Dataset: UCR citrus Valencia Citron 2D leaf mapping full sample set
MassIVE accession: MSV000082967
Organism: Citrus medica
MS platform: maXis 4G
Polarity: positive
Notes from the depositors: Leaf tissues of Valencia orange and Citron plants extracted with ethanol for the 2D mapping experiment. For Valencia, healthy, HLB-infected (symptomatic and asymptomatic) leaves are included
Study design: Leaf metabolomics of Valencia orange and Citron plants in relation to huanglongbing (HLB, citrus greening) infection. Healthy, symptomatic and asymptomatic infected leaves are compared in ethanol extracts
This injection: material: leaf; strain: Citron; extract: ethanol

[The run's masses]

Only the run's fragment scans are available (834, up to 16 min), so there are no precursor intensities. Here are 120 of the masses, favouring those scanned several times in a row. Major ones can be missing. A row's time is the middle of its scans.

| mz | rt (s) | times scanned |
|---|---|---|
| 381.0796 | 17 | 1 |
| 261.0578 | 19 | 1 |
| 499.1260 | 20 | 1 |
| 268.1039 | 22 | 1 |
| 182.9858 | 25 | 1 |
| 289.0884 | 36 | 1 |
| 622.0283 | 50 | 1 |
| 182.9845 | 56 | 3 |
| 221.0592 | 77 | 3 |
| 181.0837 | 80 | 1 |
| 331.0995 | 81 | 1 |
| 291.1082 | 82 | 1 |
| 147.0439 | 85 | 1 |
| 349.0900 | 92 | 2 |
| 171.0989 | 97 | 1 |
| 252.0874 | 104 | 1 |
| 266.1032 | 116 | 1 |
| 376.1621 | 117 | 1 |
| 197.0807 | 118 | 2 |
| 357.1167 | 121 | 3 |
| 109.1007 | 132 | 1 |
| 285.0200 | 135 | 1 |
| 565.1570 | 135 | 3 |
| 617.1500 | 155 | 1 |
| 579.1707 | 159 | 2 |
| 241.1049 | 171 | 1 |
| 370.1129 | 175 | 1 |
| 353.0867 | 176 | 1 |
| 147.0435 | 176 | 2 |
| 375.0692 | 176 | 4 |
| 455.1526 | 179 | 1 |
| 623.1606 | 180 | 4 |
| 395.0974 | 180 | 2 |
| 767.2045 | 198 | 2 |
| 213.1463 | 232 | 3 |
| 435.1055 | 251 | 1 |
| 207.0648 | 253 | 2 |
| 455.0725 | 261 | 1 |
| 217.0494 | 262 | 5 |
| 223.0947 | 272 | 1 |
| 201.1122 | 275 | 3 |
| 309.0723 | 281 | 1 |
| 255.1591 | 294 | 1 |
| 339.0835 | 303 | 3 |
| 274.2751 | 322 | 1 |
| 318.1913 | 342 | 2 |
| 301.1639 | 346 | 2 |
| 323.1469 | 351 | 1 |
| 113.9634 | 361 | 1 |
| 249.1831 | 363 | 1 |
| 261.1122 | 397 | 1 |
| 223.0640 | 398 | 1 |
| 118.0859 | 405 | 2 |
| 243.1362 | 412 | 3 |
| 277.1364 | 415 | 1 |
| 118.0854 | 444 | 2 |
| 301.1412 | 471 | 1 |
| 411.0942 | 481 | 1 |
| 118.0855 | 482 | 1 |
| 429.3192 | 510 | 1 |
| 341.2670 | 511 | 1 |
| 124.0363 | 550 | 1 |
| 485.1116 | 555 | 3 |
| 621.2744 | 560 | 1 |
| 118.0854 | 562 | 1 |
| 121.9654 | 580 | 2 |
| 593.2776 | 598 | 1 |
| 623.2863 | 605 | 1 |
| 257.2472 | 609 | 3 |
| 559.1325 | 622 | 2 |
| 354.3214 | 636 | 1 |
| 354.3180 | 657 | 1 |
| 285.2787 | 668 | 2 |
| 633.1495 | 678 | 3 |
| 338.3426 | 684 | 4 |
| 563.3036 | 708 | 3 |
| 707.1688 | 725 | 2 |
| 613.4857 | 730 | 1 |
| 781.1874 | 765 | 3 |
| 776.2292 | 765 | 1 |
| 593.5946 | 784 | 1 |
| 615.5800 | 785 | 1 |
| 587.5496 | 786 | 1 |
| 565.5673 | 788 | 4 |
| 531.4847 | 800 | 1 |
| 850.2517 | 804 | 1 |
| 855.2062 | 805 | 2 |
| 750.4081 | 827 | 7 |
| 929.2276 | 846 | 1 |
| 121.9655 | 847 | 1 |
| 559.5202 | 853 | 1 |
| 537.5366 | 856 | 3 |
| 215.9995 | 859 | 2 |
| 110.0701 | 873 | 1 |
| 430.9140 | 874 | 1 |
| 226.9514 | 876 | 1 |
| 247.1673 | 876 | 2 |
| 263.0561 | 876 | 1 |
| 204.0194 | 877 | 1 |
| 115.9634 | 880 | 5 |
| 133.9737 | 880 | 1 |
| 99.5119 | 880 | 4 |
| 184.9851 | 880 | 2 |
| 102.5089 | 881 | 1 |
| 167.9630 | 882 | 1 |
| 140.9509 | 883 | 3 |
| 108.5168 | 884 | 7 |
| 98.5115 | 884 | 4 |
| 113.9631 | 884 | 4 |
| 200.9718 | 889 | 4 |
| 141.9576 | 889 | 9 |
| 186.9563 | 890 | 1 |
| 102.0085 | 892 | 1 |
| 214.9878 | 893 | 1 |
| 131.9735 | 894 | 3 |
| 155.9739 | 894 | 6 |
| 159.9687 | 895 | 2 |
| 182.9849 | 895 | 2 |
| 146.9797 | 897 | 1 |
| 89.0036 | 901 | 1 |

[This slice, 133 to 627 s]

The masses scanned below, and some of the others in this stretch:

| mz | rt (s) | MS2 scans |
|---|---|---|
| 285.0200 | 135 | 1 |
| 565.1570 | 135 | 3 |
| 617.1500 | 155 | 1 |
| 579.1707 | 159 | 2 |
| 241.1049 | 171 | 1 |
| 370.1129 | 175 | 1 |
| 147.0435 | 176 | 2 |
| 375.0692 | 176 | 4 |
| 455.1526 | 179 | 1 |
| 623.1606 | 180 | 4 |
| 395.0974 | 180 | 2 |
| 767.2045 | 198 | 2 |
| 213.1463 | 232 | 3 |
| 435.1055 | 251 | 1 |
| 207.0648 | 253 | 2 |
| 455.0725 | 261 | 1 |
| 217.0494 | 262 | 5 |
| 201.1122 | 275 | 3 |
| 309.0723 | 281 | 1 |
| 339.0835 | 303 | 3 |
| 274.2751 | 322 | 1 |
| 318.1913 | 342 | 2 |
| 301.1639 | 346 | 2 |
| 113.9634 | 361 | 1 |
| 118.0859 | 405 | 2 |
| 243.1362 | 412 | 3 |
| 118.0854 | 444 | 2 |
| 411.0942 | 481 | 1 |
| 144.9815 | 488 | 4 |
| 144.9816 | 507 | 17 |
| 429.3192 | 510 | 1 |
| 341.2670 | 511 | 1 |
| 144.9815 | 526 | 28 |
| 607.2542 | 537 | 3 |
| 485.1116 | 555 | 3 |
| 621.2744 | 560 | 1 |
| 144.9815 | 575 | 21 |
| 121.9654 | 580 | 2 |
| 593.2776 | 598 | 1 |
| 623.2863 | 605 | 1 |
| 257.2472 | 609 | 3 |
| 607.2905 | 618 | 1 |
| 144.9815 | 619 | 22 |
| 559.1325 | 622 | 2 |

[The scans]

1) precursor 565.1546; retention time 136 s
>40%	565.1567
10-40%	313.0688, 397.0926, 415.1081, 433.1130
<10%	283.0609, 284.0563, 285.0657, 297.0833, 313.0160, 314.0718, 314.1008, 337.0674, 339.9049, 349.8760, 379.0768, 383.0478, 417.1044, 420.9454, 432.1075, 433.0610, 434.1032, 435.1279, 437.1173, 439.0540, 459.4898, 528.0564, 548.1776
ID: Likely formula C26H28O14 ([M+H]+, ion C26H29O14+). Estimated probability 0.99.
Ranked candidates for C26H28O14 [M+H]+:
- 5% O=c1cc(-c2ccc(O)cc2)oc2c(C3OC(COC4OCC(O)C(O)C4O)C(O)C(O)C3O)c(O)cc(O)c12
- 5% O=c1c(-c2ccc(O)cc2)coc2c(C3OC(CO)C(O)C(OC4OCC(O)C(O)C4O)C3O)c(O)cc(O)c12
- 4% 8-C-Glucopyranosylgenistein 6''-O-apioside, O=c1c(-c2ccc(O)cc2)coc2c(C3OC(COC4OCC(O)(CO)C4O)C(O)C(O)C3O)c(O)cc(O)c12
- 3% O=c1cc(-c2ccc(O)cc2)oc2c(C3OC(CO)C(O)C(O)C3OC3OC(CO)C(O)C3O)c(O)cc(O)c12
- 83% something else
Peak assignments:
- 565.1567: C26H29O14+ precursor
- 435.1279: C21H23O10+ (C5H6O4 lost)
- 433.1130: C21H21O10+ (C5H8O4 lost)
- 433.0610: C16H17O14+ (C10H12 lost)
- 417.1044: C17H21O12+ (C9H8O2 lost)
- 415.1081: C14H23O14+ (C12H6 lost)
- 397.0926: C21H17O8+ (C5H12O6 lost)
- 383.0478: C12H15O14+ (C14H14 lost)
- 337.0674: C19H13O6+
- 313.0688: C17H13O6+
- 313.0160: C12H9O10+
- 297.0833: C10H17O10+
- 283.0609: C16H11O5+

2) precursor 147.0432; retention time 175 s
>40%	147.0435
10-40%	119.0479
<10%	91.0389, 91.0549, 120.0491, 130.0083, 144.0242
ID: The ion is C9H7O2+. Estimated probability 1.00.
Peak assignments:
- 147.0435: C9H7O2+ precursor
- 119.0479: C8H7O+ (CO lost)
- 91.0549: C7H7+ (C2O2 lost)

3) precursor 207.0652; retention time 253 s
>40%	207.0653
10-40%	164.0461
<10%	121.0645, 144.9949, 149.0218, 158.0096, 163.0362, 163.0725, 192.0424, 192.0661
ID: Likely formula C11H10O4 ([M+H]+, ion C11H11O4+). Estimated probability 0.95.
Ranked candidates for C11H10O4 [M+H]+:
- 47% Eugenin, COc1cc(O)c2c(=O)cc(C)oc2c1
- 8% 7-hydroxy-5-methoxy-3-methylchromen-2-one, COc1cc(O)cc2oc(=O)c(C)cc12
- 5% 5-hydroxy-7-methoxy-6-methylchromen-4-one, COc1cc2occc(=O)c2c(O)c1C
- 40% something else
Peak assignments:
- 207.0653: C11H11O4+ precursor
- 149.0218: C8H5O3+ (C3H6O lost)
- 121.0645: C8H9O+ (C3H2O3 lost)

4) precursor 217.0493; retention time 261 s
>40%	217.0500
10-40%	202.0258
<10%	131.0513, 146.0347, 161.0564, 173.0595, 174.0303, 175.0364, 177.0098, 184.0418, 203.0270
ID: Neutral formula C12H8O4 ([M+H]+); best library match Bergapten, SMILES COc1c2ccoc2cc2oc(=O)ccc12. Alternative with the same formula: Isobergaptene (COc1cc2occc2c2oc(=O)ccc12). Compound class: Phenylpropanoids and polyketides / Coumarins and derivatives.
Peak assignments:
- 217.0500: C12H9O4+ precursor
- 173.0595: C11H9O2+ (CO2 lost)

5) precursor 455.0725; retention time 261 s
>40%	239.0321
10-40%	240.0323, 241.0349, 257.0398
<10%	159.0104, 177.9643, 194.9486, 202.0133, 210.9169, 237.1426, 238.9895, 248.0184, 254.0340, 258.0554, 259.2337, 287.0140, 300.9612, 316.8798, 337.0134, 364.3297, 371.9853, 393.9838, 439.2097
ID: Comes out with scan 4, and the two masses fit one molecule, C12H8O4, as [M+H]+ there and [2M+Na]+ here. That would make the ion C24H16NaO8+.

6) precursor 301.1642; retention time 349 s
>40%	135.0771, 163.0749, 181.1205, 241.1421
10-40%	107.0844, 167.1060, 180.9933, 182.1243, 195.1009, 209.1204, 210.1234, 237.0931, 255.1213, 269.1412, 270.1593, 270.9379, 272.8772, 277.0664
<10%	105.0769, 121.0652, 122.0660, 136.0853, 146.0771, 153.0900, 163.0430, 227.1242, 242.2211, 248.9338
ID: Likely formula C15H24O6 ([M+H]+, ion C15H25O6+). Estimated probability 0.94.
Peak assignments:
- 255.1213: C13H19O5+ (C2H6O lost)
- 241.1421: C13H21O4+ (C2H4O2 lost)
- 195.1009: C11H15O3+ (C4H10O3 lost)
- 181.1205: C11H17O2+ (C4H8O4 lost)
- 167.1060: C10H15O2+ (C5H10O4 lost)
- 163.0749: C10H11O2+
- 153.0900: C9H13O2+ (C6H12O4 lost)
- 121.0652: C8H9O+ (C7H16O5 lost)
- 107.0844: C8H11+ (C7H14O6 lost)

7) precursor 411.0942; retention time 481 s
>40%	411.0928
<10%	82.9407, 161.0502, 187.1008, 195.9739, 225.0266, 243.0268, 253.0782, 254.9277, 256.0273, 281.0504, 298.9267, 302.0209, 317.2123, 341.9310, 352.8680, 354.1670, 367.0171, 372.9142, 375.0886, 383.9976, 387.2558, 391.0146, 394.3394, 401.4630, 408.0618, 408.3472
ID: Ion formula probably C22H16N2NaO5+. This scan alone may not settle the call.

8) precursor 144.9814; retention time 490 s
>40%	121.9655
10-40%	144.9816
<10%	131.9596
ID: Ion formula probably C2H7ClO3P+. This scan alone may not settle the call. Some main peaks are unassigned, so the spectrum may be mixed.

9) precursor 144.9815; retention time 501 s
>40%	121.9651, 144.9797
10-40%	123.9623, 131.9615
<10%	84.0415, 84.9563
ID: Likely inorganic or metal-containing ion. Estimated probability 0.80.

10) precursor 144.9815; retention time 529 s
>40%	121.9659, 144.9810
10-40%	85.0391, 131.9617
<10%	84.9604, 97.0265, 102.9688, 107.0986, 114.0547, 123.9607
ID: Likely inorganic or metal-containing ion. Estimated probability 0.80.

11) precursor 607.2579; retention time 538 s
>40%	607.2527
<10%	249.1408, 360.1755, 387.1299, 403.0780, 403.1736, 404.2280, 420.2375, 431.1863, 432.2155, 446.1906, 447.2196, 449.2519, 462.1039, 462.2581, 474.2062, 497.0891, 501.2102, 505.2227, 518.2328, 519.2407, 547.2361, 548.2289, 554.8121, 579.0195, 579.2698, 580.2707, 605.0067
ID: Ion formula probably C35H35N4O6+. This scan alone may not settle the call. Estimated probability 0.77.
Peak assignments:
- 607.2527: C35H35N4O6+ precursor
- 547.2361: C33H31N4O4+ (C2H4O2 lost)
- 519.2407: C32H31N4O3+ (C3H4O3 lost)
- 518.2328: C34H32NO4+ (CH3N3O2 lost)
- 505.2227: C31H29N4O3+ (C4H6O3 lost)
- 501.2102: C28H29N4O5+ (C7H6O lost)
- 474.2062: C32H28NO3+ (C3H7N3O3 lost)
- 462.1039: C27H16N3O5+ (C8H19NO lost)
- 446.1906: C34H24N+
- 432.2155: C27H30NO4+ (C8H5N3O2 lost)
- 403.1736: C23H23N4O3+
- 360.1755: C27H22N+

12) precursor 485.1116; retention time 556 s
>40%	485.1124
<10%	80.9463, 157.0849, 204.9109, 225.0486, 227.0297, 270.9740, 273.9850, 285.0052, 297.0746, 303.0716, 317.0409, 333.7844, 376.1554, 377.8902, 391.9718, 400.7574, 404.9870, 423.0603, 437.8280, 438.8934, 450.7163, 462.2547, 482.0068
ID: Ion formula probably C23H21F3N2NaO3S+. Another ion of the same compound would help confirm this. Estimated probability 0.77.
Peak assignments:
- 485.1124: C23H21F3N2NaO3S+ precursor
- 157.0849: C8H13O3+

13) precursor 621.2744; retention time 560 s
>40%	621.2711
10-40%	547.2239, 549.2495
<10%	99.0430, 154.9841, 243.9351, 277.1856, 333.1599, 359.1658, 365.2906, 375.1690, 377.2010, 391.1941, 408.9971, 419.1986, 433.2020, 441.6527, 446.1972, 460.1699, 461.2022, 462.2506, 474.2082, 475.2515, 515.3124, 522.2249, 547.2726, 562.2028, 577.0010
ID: Losses from the precursor: C3H9N to 562.2028, C2H2O3 to 547.2726.

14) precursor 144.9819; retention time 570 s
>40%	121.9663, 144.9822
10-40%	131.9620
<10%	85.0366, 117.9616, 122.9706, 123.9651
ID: Likely inorganic or metal-containing ion. Estimated probability 0.80.

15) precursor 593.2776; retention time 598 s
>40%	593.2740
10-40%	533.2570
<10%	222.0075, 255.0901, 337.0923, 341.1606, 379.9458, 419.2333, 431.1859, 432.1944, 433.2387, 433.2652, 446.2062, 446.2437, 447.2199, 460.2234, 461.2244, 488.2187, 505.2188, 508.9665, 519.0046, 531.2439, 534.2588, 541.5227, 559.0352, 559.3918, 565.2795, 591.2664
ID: Ion formula probably C35H37N4O5+. This scan alone may not settle the call. Estimated probability 0.78.
Peak assignments:
- 593.2740: C35H37N4O5+ precursor
- 565.2795: C34H37N4O4+ (CO lost)
- 533.2570: C33H33N4O3+ (C2H4O2 lost)
- 505.2188: C31H29N4O3+ (C4H8O2 lost)
- 461.2244: C31H29N2O2+ (C4H8N2O3 lost)
- 447.2199: C29H27N4O+ (C6H10O4 lost)
- 446.2062: C26H28N3O4+ (C9H9NO lost)
- 433.2652: C31H33N2+ (C4H4N2O5 lost)
- 432.1944: C30H26NO2+ (C5H11N3O3 lost)
- 341.1606: C18H21N4O3+
- 337.0923: C17H13N4O4+
- 255.0901: C18H11N2+

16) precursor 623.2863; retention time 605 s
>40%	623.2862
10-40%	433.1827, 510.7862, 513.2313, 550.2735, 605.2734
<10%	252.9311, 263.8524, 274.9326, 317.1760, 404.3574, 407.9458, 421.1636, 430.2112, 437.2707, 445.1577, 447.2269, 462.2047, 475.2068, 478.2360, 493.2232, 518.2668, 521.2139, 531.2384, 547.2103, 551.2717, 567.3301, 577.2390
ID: Ion formula probably C36H39N4O6+. This scan alone may not settle the call. Estimated probability 0.79.
Peak assignments:
- 623.2862: C36H39N4O6+ precursor
- 605.2734: C36H37N4O5+ (H2O lost)
- 577.2390: C34H33N4O5+ (C2H6O lost)
- 531.2384: C33H31N4O3+ (C3H8O3 lost)
- 521.2139: C31H29N4O4+ (C5H10O2 lost)
- 513.2313: C33H29N4O2+
- 475.2068: C29H31O6+ (C7H8N4 lost)
- 445.1577: C34H21O+
- 433.1827: C24H25N4O4+ (C12H14O2 lost)
- 430.2112: C26H28N3O3+ (C10H11NO3 lost)

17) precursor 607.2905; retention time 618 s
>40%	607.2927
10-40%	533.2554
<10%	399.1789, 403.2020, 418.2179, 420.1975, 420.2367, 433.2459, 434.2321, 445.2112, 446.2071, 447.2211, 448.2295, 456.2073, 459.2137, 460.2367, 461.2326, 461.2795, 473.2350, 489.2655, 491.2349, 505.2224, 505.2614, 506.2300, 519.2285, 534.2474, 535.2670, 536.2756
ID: Ion formula probably C36H39N4O5+. This scan alone may not settle the call. Estimated probability 0.76.
Ranked candidates for C36H38N4O5 [M+H]+:
- 14% C=Cc1c(C)c2cc3[nH]c(c(C)c3C=C)c(=O)c3nc(cc4[nH]c(cc1[nH]2)c(C)c4CCC(=O)OC)C(CCC(=O)OC)=C3C
- 9% C=Cc1c(C)c2cc3nc(cc4[nH]c(cc5nc(cc1[nH]2)C1(C)OC51C=C)c(C)c4CCC(=O)OC)C(CCC(=O)OC)=C3C
- 5% C=CC1=C(C)C2=NC1=Cc1[nH]c(c(=C(C)O)c1C)=CC1=NC(=CC3=NC(=C2)C(C)=C3CCC(=O)OC)C(CCC(=O)OC)=C1C
- 4% C=CC1=C(C)C2=NC1=CC1=NC(=CC3=NC(=Cc4[nH]c(c(=C(C)O)c4C)=C2)C(C)=C3CCC(=O)OC)C(CCC(=O)OC)=C1C
- 68% something else
Peak assignments:
- 607.2927: C36H39N4O5+ precursor
- 536.2756: C35H38NO4+ (CHN3O lost)
- 535.2670: C33H35N4O3+ (C3H4O2 lost)
- 533.2554: C33H33N4O3+ (C3H6O2 lost)
- 519.2285: C33H31N2O4+ (C3H8N2O lost)
- 506.2300: C33H32NO4+ (C3H7N3O lost)
- 505.2614: C32H33N4O2+ (C4H6O3 lost)
- 505.2224: C31H29N4O3+ (C5H10O2 lost)
- 473.2350: C31H29N4O+ (C5H10O4 lost)
- 461.2326: C30H29N4O+ (C6H10O4 lost)
- 460.2367: C31H30N3O+ (C5H9NO4 lost)
- 456.2073: C31H26N3O+ (C5H13NO4 lost)
- 448.2295: C31H30NO2+ (C5H9N3O3 lost)
- 434.2321: C27H32NO4+ (C9H7N3O lost)
- 420.1975: C29H26NO2+ (C7H13N3O3 lost)
- 418.2179: C30H28NO+ (C6H11N3O4 lost)
- 399.1789: C24H23N4O2+

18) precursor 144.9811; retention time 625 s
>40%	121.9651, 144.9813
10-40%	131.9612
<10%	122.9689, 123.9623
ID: Likely inorganic or metal-containing ion. Estimated probability 0.80.

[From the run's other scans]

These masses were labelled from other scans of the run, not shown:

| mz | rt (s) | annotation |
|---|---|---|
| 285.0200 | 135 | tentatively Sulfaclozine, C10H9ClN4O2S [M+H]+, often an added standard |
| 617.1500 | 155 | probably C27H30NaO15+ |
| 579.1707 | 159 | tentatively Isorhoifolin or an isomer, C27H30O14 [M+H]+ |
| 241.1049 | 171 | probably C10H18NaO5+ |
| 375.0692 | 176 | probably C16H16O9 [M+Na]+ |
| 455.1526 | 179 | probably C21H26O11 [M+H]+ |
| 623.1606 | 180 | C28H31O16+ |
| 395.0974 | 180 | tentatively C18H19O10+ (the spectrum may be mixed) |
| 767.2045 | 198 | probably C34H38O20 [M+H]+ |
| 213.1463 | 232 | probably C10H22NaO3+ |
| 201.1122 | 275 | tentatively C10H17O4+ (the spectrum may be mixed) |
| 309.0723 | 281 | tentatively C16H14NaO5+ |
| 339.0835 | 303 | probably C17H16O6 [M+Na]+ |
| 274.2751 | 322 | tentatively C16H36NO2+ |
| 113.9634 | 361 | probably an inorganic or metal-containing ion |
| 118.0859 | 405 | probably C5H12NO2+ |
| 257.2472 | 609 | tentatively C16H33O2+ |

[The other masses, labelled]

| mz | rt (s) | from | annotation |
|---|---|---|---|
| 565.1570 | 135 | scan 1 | probably C26H28O14 [M+H]+ |
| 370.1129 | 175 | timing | probably [M+NH4]+ of the molecule that gives 375.0692 (C16H16O9) |
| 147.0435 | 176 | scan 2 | C9H7O2+ |
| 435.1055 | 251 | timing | probably [2M+Na]+ of the molecule that gives 207.0648 (C11H10O4) |
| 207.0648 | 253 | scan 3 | probably C11H10O4 [M+H]+ |
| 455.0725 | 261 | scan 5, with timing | probably [2M+Na]+ of the molecule that gives 217.0494 (putatively Bergapten or an isomer) |
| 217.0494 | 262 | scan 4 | putatively Bergapten or an isomer, C12H8O4 [M+H]+ |
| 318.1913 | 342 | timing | probably [M+NH4]+ of the molecule that gives 301.1639 (C15H24O6) |
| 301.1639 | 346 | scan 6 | probably C15H24O6 [M+H]+ |
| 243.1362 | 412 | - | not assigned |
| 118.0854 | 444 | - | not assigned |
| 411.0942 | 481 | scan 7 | tentatively C22H16N2NaO5+ |
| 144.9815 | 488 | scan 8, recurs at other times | tentatively C2H7ClO3P+ (the spectrum may be mixed) (perhaps background, or a peak's tail) |
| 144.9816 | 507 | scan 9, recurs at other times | probably an inorganic or metal-containing ion (perhaps background, or a peak's tail) |
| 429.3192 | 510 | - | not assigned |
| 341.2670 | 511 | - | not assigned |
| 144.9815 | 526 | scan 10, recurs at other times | probably an inorganic or metal-containing ion (perhaps background, or a peak's tail) |
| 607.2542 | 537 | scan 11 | tentatively C35H35N4O6+ |
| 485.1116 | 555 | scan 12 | tentatively C23H21F3N2NaO3S+ |
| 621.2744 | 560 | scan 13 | not assigned |
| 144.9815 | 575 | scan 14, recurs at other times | probably an inorganic or metal-containing ion (perhaps background, or a peak's tail) |
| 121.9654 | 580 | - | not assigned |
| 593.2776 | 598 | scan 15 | tentatively C35H37N4O5+ |
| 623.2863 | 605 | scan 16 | tentatively C36H39N4O6+ |
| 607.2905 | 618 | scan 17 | tentatively C36H39N4O5+ |
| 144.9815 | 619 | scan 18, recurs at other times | probably an inorganic or metal-containing ion (perhaps background, or a peak's tail) |
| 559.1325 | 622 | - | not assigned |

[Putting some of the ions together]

- At 176 s, 2 masses probably come from one molecule, C16H16O9: 375.0692 [M+Na]+ and 370.1129 [M+NH4]+.
- At 253 s, 2 masses probably come from one molecule, C11H10O4: 207.0648 [M+H]+ and 435.1055 [2M+Na]+.
- At 262 s, 2 masses probably come from one molecule, putatively Bergapten or an isomer (C12H8O4): 217.0494 [M+H]+ and 455.0725 [2M+Na]+.
- At 346 s, 2 masses probably come from one molecule, C15H24O6: 301.1639 [M+H]+ and 318.1913 [M+NH4]+.